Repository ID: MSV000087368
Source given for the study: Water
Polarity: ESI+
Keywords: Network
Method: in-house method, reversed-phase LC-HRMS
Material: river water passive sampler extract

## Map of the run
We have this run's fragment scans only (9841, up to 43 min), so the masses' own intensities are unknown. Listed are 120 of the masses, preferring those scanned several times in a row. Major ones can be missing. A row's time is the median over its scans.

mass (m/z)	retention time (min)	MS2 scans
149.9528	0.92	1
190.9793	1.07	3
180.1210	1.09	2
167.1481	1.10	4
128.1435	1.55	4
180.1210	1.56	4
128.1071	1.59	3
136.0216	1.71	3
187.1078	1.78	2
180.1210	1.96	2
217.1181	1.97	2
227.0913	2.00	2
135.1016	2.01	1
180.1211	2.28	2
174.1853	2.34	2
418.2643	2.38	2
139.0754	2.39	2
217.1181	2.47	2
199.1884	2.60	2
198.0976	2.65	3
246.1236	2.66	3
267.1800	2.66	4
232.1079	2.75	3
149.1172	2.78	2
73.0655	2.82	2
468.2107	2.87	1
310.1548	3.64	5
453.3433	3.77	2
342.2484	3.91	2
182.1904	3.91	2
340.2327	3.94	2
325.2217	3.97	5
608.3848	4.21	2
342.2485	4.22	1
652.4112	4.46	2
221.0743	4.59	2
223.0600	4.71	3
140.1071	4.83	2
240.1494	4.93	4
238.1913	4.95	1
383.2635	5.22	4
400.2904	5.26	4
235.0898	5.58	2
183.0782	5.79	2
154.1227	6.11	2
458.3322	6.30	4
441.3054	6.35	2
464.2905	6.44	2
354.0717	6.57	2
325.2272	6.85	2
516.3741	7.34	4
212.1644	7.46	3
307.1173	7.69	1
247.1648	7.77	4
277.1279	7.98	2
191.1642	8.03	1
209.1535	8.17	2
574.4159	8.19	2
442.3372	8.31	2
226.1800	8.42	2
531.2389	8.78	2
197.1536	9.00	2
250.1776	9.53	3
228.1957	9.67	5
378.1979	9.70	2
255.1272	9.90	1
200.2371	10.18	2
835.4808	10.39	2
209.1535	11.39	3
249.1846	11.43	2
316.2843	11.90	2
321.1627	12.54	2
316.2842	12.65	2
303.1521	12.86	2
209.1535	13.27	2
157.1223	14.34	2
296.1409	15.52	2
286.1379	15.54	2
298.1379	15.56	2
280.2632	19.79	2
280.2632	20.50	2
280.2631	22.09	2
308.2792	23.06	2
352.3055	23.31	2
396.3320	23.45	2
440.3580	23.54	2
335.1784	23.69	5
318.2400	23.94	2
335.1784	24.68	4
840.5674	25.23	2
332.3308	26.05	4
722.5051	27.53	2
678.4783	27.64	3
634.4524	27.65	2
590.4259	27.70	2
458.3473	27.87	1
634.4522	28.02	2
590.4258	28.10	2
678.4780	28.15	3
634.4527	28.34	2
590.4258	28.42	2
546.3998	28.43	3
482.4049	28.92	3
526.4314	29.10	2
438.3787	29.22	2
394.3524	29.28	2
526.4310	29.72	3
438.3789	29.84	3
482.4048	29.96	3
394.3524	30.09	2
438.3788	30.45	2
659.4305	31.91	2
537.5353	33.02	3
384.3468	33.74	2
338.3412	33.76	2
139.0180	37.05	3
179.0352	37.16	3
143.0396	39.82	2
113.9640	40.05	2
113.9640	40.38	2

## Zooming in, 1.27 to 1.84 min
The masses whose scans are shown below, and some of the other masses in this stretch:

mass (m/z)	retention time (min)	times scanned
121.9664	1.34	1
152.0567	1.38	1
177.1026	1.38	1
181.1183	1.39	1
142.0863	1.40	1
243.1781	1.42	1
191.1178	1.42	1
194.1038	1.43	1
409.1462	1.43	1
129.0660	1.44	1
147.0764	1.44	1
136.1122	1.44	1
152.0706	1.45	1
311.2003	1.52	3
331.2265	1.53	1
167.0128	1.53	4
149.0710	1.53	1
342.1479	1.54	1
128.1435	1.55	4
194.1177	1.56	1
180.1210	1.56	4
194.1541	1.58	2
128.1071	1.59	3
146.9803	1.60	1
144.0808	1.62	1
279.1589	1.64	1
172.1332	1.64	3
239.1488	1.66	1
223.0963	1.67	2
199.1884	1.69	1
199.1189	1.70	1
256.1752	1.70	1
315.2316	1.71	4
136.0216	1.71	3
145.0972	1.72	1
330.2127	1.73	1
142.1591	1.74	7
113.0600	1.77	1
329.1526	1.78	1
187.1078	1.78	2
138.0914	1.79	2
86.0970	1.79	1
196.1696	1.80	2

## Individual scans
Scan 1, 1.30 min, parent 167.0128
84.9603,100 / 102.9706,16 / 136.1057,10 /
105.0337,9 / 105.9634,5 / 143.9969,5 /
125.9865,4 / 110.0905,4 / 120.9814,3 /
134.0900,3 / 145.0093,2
Likely inorganic or metal-containing ion. Confidence 0.80.

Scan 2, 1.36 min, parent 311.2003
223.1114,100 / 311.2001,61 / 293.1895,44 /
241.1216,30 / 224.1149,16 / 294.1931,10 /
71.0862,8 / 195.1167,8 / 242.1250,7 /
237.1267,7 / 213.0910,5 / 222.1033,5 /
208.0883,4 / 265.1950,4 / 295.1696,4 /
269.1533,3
[M+H]+ of C21H26O2: Cannabinol, CCCCCc1cc(O)c2c(c1)OC(C)(C)c1ccc(C)cc1-2, or an isomer much like it. Confidence 0.99. Class: Benzopyrans.
Ranked candidates for C21H26O2 [M+H]+:
Cannabinol, CCCCCc1cc(O)c2c(c1)OC(C)(C)c1ccc(C)cc1-2 0.37
Cannabinodiol, C=C(C)c1ccc(C)cc1-c1c(O)cc(CCCCC)cc1O 0.05
6,6,10-trimethyl-3-pentylbenzo[c]chromen-1-ol, CCCCCc1cc(O)c2c(c1)OC(C)(C)c1cccc(C)c1-2 0.04
other 0.54
Peak formulas, by exact mass:
71.0862 C5H11+
195.1167 C15H15+
213.0910 C14H13O2+
223.1114 C16H15O+
237.1267 C17H17O+
241.1216 C16H17O2+
265.1950 C20H25+
293.1895 C21H25O+
311.2001 precursor

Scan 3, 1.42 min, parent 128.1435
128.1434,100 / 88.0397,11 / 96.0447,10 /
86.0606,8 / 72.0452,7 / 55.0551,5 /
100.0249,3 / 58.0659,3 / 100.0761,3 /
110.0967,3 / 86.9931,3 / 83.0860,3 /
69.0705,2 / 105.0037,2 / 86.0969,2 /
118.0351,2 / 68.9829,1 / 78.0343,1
Ion formula probably C8H18N+.

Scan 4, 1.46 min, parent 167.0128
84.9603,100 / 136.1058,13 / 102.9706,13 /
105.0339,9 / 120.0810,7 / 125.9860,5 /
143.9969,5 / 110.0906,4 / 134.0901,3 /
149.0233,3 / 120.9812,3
Likely inorganic or metal-containing ion. Confidence 0.80.

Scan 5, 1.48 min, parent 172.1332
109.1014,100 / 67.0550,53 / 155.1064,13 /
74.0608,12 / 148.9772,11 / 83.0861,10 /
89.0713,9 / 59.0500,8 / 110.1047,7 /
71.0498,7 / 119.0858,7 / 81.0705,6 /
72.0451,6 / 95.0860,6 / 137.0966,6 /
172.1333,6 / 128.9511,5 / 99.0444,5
Composition C9H18NO2+; not identified further. Confidence 1.00.
Peak formulas, by exact mass:
59.0500 C3H7O+
67.0550 C5H7+
71.0498 C4H7O+
81.0705 C6H9+
83.0861 C6H11+
95.0860 C7H11+
99.0444 C5H7O2+
109.1014 C8H13+
119.0858 C9H11+
137.0966 C9H13O+
155.1064 C9H15O2+
172.1333 precursor

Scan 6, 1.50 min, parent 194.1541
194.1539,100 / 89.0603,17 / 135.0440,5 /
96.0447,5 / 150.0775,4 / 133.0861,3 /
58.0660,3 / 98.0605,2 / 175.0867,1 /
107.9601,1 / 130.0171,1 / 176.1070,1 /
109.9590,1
Ion formula probably C12H20NO+. This scan alone may not settle the call.

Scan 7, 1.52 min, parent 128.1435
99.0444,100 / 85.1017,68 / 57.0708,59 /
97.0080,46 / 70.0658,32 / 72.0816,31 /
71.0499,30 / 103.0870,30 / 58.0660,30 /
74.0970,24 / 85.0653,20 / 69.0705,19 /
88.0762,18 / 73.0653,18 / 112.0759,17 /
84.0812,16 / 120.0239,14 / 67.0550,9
Likely formula C8H17N ([M+H]+, ion C8H18N+). Some main peaks are unassigned, so the spectrum may be mixed.

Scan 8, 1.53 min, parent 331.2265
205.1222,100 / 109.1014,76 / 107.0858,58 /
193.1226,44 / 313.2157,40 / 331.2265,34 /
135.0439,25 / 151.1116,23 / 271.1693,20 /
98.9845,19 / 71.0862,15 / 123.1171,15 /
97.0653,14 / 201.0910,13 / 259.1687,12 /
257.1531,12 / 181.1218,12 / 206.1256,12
Composition C21H31O3+; not identified further. Confidence 1.00.
Peak formulas, by exact mass:
71.0862 C5H11+
97.0653 C6H9O+
107.0858 C8H11+
109.1014 C8H13+
123.1171 C9H15+
135.0439 C8H7O2+
151.1116 C10H15O+
181.1218 C11H17O2+
193.1226 C12H17O2+
201.0910 C13H13O2+
205.1222 C13H17O2+
257.1531 C17H21O2+
259.1687 C17H23O2+
271.1693 C18H23O2+
313.2157 C21H29O2+
331.2265 precursor

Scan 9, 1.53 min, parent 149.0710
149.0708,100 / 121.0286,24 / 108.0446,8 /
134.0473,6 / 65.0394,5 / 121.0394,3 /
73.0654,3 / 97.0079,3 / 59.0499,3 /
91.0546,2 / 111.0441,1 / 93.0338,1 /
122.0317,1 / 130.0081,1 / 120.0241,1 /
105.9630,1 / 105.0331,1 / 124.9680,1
Composition C8H9N2O+; not identified further.

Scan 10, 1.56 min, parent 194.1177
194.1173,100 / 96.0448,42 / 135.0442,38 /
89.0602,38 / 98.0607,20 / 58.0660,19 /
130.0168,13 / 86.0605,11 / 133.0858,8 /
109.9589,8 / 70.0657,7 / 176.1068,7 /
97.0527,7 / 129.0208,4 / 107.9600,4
Ion formula probably C11H16NO2+. Confidence 0.85.
Peak formulas, by exact mass:
58.0660 C3H8N+
70.0657 C4H8N+
86.0605 C4H8NO+
96.0448 C5H6NO+
98.0607 C5H8NO+
135.0442 C8H7O2+
176.1068 C11H14NO+
194.1173 precursor

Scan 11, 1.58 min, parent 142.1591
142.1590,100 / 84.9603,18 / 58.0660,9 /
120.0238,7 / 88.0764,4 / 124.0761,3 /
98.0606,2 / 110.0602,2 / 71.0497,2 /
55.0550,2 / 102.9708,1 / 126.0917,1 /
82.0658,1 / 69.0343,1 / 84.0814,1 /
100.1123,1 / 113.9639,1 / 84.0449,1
Composition C9H20N+; not identified further. This scan alone may not settle the call.

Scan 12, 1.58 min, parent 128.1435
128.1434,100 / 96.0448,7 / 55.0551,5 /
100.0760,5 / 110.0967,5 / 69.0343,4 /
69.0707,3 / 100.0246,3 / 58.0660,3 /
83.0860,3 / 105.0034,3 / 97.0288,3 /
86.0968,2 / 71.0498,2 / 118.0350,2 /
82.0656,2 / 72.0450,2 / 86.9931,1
Ion formula probably C8H18N+.

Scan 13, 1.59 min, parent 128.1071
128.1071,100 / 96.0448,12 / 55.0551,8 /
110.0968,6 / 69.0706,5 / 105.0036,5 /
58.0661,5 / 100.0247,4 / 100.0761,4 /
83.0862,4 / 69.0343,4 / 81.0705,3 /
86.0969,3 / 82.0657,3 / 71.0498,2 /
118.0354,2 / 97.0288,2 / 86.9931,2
Composition C7H14NO+; not identified further. Confidence 0.99.
Peak formulas, by exact mass:
55.0551 C4H7+
58.0661 C3H8N+
69.0343 C4H5O+
69.0706 C5H9+
71.0498 C4H7O+
81.0705 C6H9+
82.0657 C5H8N+
83.0862 C6H11+
86.0969 C5H12N+
100.0761 C5H10NO+
110.0968 C7H12N+
128.1071 precursor

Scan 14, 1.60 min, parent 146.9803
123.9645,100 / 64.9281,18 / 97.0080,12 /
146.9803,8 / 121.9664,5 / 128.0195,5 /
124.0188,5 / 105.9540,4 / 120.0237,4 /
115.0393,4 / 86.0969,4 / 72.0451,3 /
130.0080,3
Likely inorganic or metal-containing ion. Confidence 0.80.

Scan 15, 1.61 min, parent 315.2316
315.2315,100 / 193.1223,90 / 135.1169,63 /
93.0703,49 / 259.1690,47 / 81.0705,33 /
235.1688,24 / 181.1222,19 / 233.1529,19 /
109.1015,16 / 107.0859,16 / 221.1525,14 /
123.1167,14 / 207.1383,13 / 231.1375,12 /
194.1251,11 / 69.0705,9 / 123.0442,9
Likely formula C21H30O2 ([M+H]+, ion C21H31O2+). Confidence 0.95.
Ranked candidates for C21H30O2 [M+H]+:
delta9-Tetrahydrocannabinol, CCCCCc1cc(O)c2c(c1)OC(C)(C)C1CCC(C)=CC21 0.21
Cannabidiol, C=C(C)C1CCC(C)=CC1c1c(O)cc(CCCCC)cc1O 0.19
Isotetrahydrocannabinol, C=C(C)C1CCC2(C)CC1c1c(O)cc(CCCCC)cc1O2 0.04
C=C(C)C1CCC=C(C)C1c1c(O)cc(CCCCC)cc1O 0.04
CC=CC1CCC(C)=CC1c1c(O)cc(CCCCC)cc1O 0.04
other 0.48
Peak formulas, by exact mass:
69.0705 C5H9+
81.0705 C6H9+
93.0703 C7H9+
107.0859 C8H11+
109.1015 C8H13+
123.0442 C7H7O2+
123.1167 C9H15+
135.1169 C10H15+
181.1222 C11H17O2+
193.1223 C12H17O2+
207.1383 C13H19O2+
231.1375 C15H19O2+
233.1529 C15H21O2+
235.1688 C15H23O2+
259.1690 C17H23O2+
315.2315 precursor

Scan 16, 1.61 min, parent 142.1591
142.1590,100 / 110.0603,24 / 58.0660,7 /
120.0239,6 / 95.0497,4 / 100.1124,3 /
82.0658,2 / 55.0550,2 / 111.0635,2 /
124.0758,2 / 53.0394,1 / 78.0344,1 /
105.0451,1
Composition C9H20N+; not identified further. This scan alone may not settle the call.

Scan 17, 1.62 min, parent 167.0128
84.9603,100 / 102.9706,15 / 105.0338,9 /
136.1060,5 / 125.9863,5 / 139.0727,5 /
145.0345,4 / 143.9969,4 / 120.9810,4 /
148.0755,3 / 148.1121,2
Likely inorganic or metal-containing ion. Confidence 0.80.

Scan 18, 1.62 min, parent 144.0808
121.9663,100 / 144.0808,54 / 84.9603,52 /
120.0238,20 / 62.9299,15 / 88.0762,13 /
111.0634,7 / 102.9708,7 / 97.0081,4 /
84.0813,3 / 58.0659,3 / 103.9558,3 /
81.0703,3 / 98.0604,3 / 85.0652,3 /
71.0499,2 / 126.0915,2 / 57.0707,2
Likely inorganic or metal-containing ion. Confidence 0.80.

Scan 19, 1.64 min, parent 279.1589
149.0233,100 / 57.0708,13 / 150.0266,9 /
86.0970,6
Tentatively Dibutyl phthalate, CCCCOC(=O)c1ccccc1C(=O)OCCCC or a related isomer (C16H22O4, [M+H]+). Confidence 0.68. Class: Benzene and substituted derivatives.
Peak formulas, by exact mass:
57.0708 C4H9+
149.0233 C8H5O3+

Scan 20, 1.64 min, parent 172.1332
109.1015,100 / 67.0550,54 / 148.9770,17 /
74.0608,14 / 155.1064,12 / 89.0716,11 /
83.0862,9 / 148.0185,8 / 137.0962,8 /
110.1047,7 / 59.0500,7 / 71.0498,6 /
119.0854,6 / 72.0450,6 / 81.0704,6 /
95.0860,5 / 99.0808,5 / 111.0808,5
Likely formula C9H14O2 ([M+NH4]+, ion C9H18NO2+). Confidence 0.93.
Peak formulas, by exact mass:
59.0500 C3H7O+
67.0550 C5H7+
71.0498 C4H7O+
81.0704 C6H9+
83.0862 C6H11+
95.0860 C7H11+
99.0808 C6H11O+
109.1015 C8H13+
111.0808 C7H11O+
119.0854 C9H11+
137.0962 C9H13O+
155.1064 C9H15O2+

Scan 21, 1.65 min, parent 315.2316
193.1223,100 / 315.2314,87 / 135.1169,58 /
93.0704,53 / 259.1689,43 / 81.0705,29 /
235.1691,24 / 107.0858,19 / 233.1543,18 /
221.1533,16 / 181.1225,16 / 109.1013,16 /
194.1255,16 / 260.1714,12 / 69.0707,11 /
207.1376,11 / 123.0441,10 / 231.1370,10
Likely formula C21H30O2 ([M+H]+, ion C21H31O2+). Confidence 0.95.
Ranked candidates for C21H30O2 [M+H]+:
delta9-Tetrahydrocannabinol, CCCCCc1cc(O)c2c(c1)OC(C)(C)C1CCC(C)=CC21 0.21
Cannabidiol, C=C(C)C1CCC(C)=CC1c1c(O)cc(CCCCC)cc1O 0.19
Isotetrahydrocannabinol, C=C(C)C1CCC2(C)CC1c1c(O)cc(CCCCC)cc1O2 0.04
C=C(C)C1CCC=C(C)C1c1c(O)cc(CCCCC)cc1O 0.04
CC=CC1CCC(C)=CC1c1c(O)cc(CCCCC)cc1O 0.04
other 0.48
Peak formulas, by exact mass:
69.0707 C5H9+
81.0705 C6H9+
93.0704 C7H9+
107.0858 C8H11+
109.1013 C8H13+
123.0441 C7H7O2+
135.1169 C10H15+
181.1225 C11H17O2+
193.1223 C12H17O2+
207.1376 C13H19O2+
221.1533 C14H21O2+
233.1543 C15H21O2+
235.1691 C15H23O2+
259.1689 C17H23O2+
315.2314 precursor

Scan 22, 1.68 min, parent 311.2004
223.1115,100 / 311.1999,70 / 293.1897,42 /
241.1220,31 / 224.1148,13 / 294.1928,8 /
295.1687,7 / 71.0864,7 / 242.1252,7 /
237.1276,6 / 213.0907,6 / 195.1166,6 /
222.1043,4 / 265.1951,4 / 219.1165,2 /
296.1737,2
[M+H]+ of C21H26O2: Cannabinol, CCCCCc1cc(O)c2c(c1)OC(C)(C)c1ccc(C)cc1-2, or an isomer much like it. Confidence 0.99. Class: Benzopyrans.
Ranked candidates for C21H26O2 [M+H]+:
Cannabinol, CCCCCc1cc(O)c2c(c1)OC(C)(C)c1ccc(C)cc1-2 0.37
Cannabinodiol, C=C(C)c1ccc(C)cc1-c1c(O)cc(CCCCC)cc1O 0.05
6,6,10-trimethyl-3-pentylbenzo[c]chromen-1-ol, CCCCCc1cc(O)c2c(c1)OC(C)(C)c1cccc(C)c1-2 0.04
other 0.54
Peak formulas, by exact mass:
71.0864 C5H11+
195.1166 C15H15+
213.0907 C14H13O2+
223.1115 C16H15O+
237.1276 C17H17O+
241.1220 C16H17O2+
293.1897 C21H25O+
295.1687 C20H23O2+
311.1999 precursor

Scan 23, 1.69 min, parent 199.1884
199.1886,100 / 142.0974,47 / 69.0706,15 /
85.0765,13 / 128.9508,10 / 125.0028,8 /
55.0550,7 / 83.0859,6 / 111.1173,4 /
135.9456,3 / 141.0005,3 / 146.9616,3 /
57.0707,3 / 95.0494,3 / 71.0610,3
Composition C12H24NO+; not identified further. The selected precursor is its M+1 isotope peak.

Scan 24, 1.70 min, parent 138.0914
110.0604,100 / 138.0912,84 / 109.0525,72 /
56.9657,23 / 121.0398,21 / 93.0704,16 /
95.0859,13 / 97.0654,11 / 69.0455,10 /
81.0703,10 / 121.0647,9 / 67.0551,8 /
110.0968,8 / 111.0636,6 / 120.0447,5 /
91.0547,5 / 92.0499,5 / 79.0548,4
Likely formula C8H11NO ([M+H]+, ion C8H12NO+). Confidence 0.92.
Ranked candidates for C8H11NO [M+H]+:
4-(ethylamino)phenol, CCNc1ccc(O)cc1 0.10
other 0.90
Peak formulas, by exact mass:
67.0551 C5H7+
79.0548 C6H7+
81.0703 C6H9+
91.0547 C7H7+
92.0499 C6H6N+
93.0704 C7H9+
95.0859 C7H11+
97.0654 C6H9O+
109.0525 C6H7NO+•
110.0604 C6H8NO+
110.0968 C7H12N+
121.0647 C8H9O+
138.0912 precursor

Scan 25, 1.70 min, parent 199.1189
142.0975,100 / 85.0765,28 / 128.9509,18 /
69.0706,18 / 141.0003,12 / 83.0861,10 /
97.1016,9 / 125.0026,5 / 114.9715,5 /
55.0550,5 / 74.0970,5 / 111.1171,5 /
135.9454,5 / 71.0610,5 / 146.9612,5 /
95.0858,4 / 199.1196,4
[M+H]+ of C8H14N4O2; best candidate, uncertain: Mebicar, CN1C(=O)N(C)C2C1N(C)C(=O)N2C. Confidence 0.66. Class: Azolidines.
Ranked candidates for C8H14N4O2 [M+H]+:
Mebicar, CN1C(=O)N(C)C2C1N(C)C(=O)N2C 0.66
CN1C(=O)N(C)C2(C)C1NC(=O)N2C 0.05
CN1C(=O)NC2(C)C1N(C)C(=O)N2C (in silico) 0.03
other 0.26
Peak formulas, by exact mass:
55.0550 C4H7+
69.0706 C5H9+
71.0610 C3H7N2+
74.0970 C4H12N+
83.0861 C6H11+
85.0765 C4H9N2+
142.0975 C6H12N3O+
199.1196 precursor

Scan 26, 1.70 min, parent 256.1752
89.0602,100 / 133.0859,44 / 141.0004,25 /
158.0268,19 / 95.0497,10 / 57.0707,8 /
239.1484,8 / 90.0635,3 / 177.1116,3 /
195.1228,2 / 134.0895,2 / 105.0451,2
Likely pentaethylene glycol, OCCOCCOCCOCCOCCO (C10H22O6, [M+NH4]+). Confidence 0.85. Class: Organooxygen compounds.
Ranked candidates for C10H22O6 [M+NH4]+:
pentaethylene glycol, OCCOCCOCCOCCOCCO 0.85
other 0.15
Peak formulas, by exact mass:
57.0707 C4H9+
89.0602 C4H9O2+ (*CCOCCO)
95.0497 C6H7O+
133.0859 C6H13O3+ (*CCOCCOCCO)
239.1484 C10H23O6+

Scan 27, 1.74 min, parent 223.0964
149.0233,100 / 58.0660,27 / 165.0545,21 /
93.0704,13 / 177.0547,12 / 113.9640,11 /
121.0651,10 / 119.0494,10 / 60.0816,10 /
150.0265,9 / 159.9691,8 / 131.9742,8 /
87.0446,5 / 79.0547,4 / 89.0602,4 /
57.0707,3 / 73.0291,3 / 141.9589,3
Likely formula C12H14O4 ([M+H]+, ion C12H15O4+). Confidence 0.99. Class: Benzene and substituted derivatives.
Ranked candidates for C12H14O4 [M+H]+:
Diethyl phthalate, CCOC(=O)c1ccccc1C(=O)OCC 0.28
other 0.72
Peak formulas, by exact mass:
87.0446 C4H7O2+
93.0704 C7H9+
119.0494 C8H7O+
121.0651 C8H9O+
149.0233 C8H5O3+
165.0545 C9H9O3+
177.0547 C10H9O3+

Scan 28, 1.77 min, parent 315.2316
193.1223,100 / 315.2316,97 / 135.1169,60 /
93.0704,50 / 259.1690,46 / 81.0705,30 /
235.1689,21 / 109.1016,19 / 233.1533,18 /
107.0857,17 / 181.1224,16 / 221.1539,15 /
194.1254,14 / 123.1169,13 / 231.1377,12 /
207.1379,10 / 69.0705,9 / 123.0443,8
Likely formula C21H30O2 ([M+H]+, ion C21H31O2+). Confidence 0.95.
Ranked candidates for C21H30O2 [M+H]+:
delta9-Tetrahydrocannabinol, CCCCCc1cc(O)c2c(c1)OC(C)(C)C1CCC(C)=CC21 0.21
Cannabidiol, C=C(C)C1CCC(C)=CC1c1c(O)cc(CCCCC)cc1O 0.19
Isotetrahydrocannabinol, C=C(C)C1CCC2(C)CC1c1c(O)cc(CCCCC)cc1O2 0.04
C=C(C)C1CCC=C(C)C1c1c(O)cc(CCCCC)cc1O 0.04
CC=CC1CCC(C)=CC1c1c(O)cc(CCCCC)cc1O 0.04
other 0.48
Peak formulas, by exact mass:
69.0705 C5H9+
81.0705 C6H9+
93.0704 C7H9+
107.0857 C8H11+
109.1016 C8H13+
123.0443 C7H7O2+
123.1169 C9H15+
135.1169 C10H15+
181.1224 C11H17O2+
193.1223 C12H17O2+
207.1379 C13H19O2+
221.1539 C14H21O2+
231.1377 C15H19O2+
233.1533 C15H21O2+
235.1689 C15H23O2+
259.1690 C17H23O2+
315.2316 precursor

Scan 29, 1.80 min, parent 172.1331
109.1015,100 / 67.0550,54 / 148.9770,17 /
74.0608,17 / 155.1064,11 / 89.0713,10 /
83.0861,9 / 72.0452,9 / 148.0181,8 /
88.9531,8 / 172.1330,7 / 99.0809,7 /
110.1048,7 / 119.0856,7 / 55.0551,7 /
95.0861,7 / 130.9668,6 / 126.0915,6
Composition C9H18NO2+; not identified further. Confidence 1.00.
Peak formulas, by exact mass:
55.0551 C4H7+
67.0550 C5H7+
83.0861 C6H11+
95.0861 C7H11+
99.0809 C6H11O+
109.1015 C8H13+
119.0856 C9H11+
155.1064 C9H15O2+
172.1330 precursor

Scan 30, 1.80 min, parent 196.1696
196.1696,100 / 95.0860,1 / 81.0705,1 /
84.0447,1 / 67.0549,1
Composition C12H22NO+; not identified further. Confidence 1.00.
Ranked candidates for C12H21NO [M+H]+:
N-prop-2-ynylnonanamide, C#CCNC(=O)CCCCCCCC 0.07
CCCCCC=CCC1CCC(=O)N1 (in silico) 0.05
other 0.88
Peak formulas, by exact mass:
67.0549 C5H7+
81.0705 C6H9+
84.0447 C4H6NO+
95.0860 C7H11+
196.1696 precursor

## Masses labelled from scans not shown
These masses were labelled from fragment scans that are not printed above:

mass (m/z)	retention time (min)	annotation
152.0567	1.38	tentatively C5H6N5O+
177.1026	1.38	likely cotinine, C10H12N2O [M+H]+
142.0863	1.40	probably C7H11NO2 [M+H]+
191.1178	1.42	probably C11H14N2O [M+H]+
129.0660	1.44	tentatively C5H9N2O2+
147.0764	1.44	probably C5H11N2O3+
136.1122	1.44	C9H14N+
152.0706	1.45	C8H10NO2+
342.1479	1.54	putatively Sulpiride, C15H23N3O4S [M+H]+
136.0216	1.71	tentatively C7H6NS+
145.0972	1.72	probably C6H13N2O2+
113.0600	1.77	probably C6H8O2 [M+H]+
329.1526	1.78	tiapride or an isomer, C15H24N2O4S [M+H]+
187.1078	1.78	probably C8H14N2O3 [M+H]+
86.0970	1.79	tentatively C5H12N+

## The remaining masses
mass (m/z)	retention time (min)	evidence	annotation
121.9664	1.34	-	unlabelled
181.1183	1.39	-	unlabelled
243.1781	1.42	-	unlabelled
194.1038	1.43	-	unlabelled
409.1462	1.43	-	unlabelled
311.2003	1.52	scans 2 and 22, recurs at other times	Cannabinol or an isomer, C21H26O2 [M+H]+ (perhaps background, or a peak's tail)
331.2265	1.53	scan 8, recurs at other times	C21H31O3+ (perhaps background, or a peak's tail)
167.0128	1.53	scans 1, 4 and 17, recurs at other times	probably an inorganic or metal-containing ion (perhaps background, or a peak's tail)
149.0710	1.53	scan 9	probably C8H9N2O+
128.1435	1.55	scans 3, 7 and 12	probably C8H17N [M+H]+ (the spectrum may be mixed)
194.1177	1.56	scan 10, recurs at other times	tentatively C11H16NO2+ (perhaps background, or a peak's tail)
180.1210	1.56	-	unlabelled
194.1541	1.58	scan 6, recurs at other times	tentatively C12H20NO+ (perhaps background, or a peak's tail)
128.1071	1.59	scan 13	C7H14NO+
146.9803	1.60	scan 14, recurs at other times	probably an inorganic or metal-containing ion (perhaps background, or a peak's tail)
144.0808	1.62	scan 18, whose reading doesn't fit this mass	unlabelled
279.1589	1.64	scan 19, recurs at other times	tentatively Dibutyl phthalate or an isomer, C16H22O4 [M+H]+, usually a lab contaminant (perhaps background, or a peak's tail)
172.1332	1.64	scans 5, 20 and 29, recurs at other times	probably C9H14O2 [M+NH4]+ (perhaps background, or a peak's tail)
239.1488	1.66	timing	probably [M+H]+ of the molecule that gives 256.1752 (likely pentaethylene glycol), usually a lab contaminant
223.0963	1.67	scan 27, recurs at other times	probably C12H14O4 [M+H]+ (perhaps background, or a peak's tail)
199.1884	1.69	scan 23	perhaps an isotope peak of C12H24NO+
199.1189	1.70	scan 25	tentatively Mebicar, C8H14N4O2 [M+H]+
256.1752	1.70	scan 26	likely pentaethylene glycol, C10H22O6 [M+NH4]+, usually a lab contaminant
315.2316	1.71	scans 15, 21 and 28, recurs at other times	probably C21H30O2 [M+H]+ (perhaps background, or a peak's tail)
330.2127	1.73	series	likely a PEG-type polymer or detergent, in a series with steps of C2H4O
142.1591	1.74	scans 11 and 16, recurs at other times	probably C9H20N+ (perhaps background, or a peak's tail)
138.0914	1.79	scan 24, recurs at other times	probably C8H11NO [M+H]+ (perhaps background, or a peak's tail)
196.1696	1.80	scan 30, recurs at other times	C12H22NO+ (perhaps background, or a peak's tail)

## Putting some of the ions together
- At 1.70 min, 2 masses probably come from one molecule, likely pentaethylene glycol (C10H22O6), usually a lab contaminant: 256.1752 [M+NH4]+ and 239.1488 [M+H]+.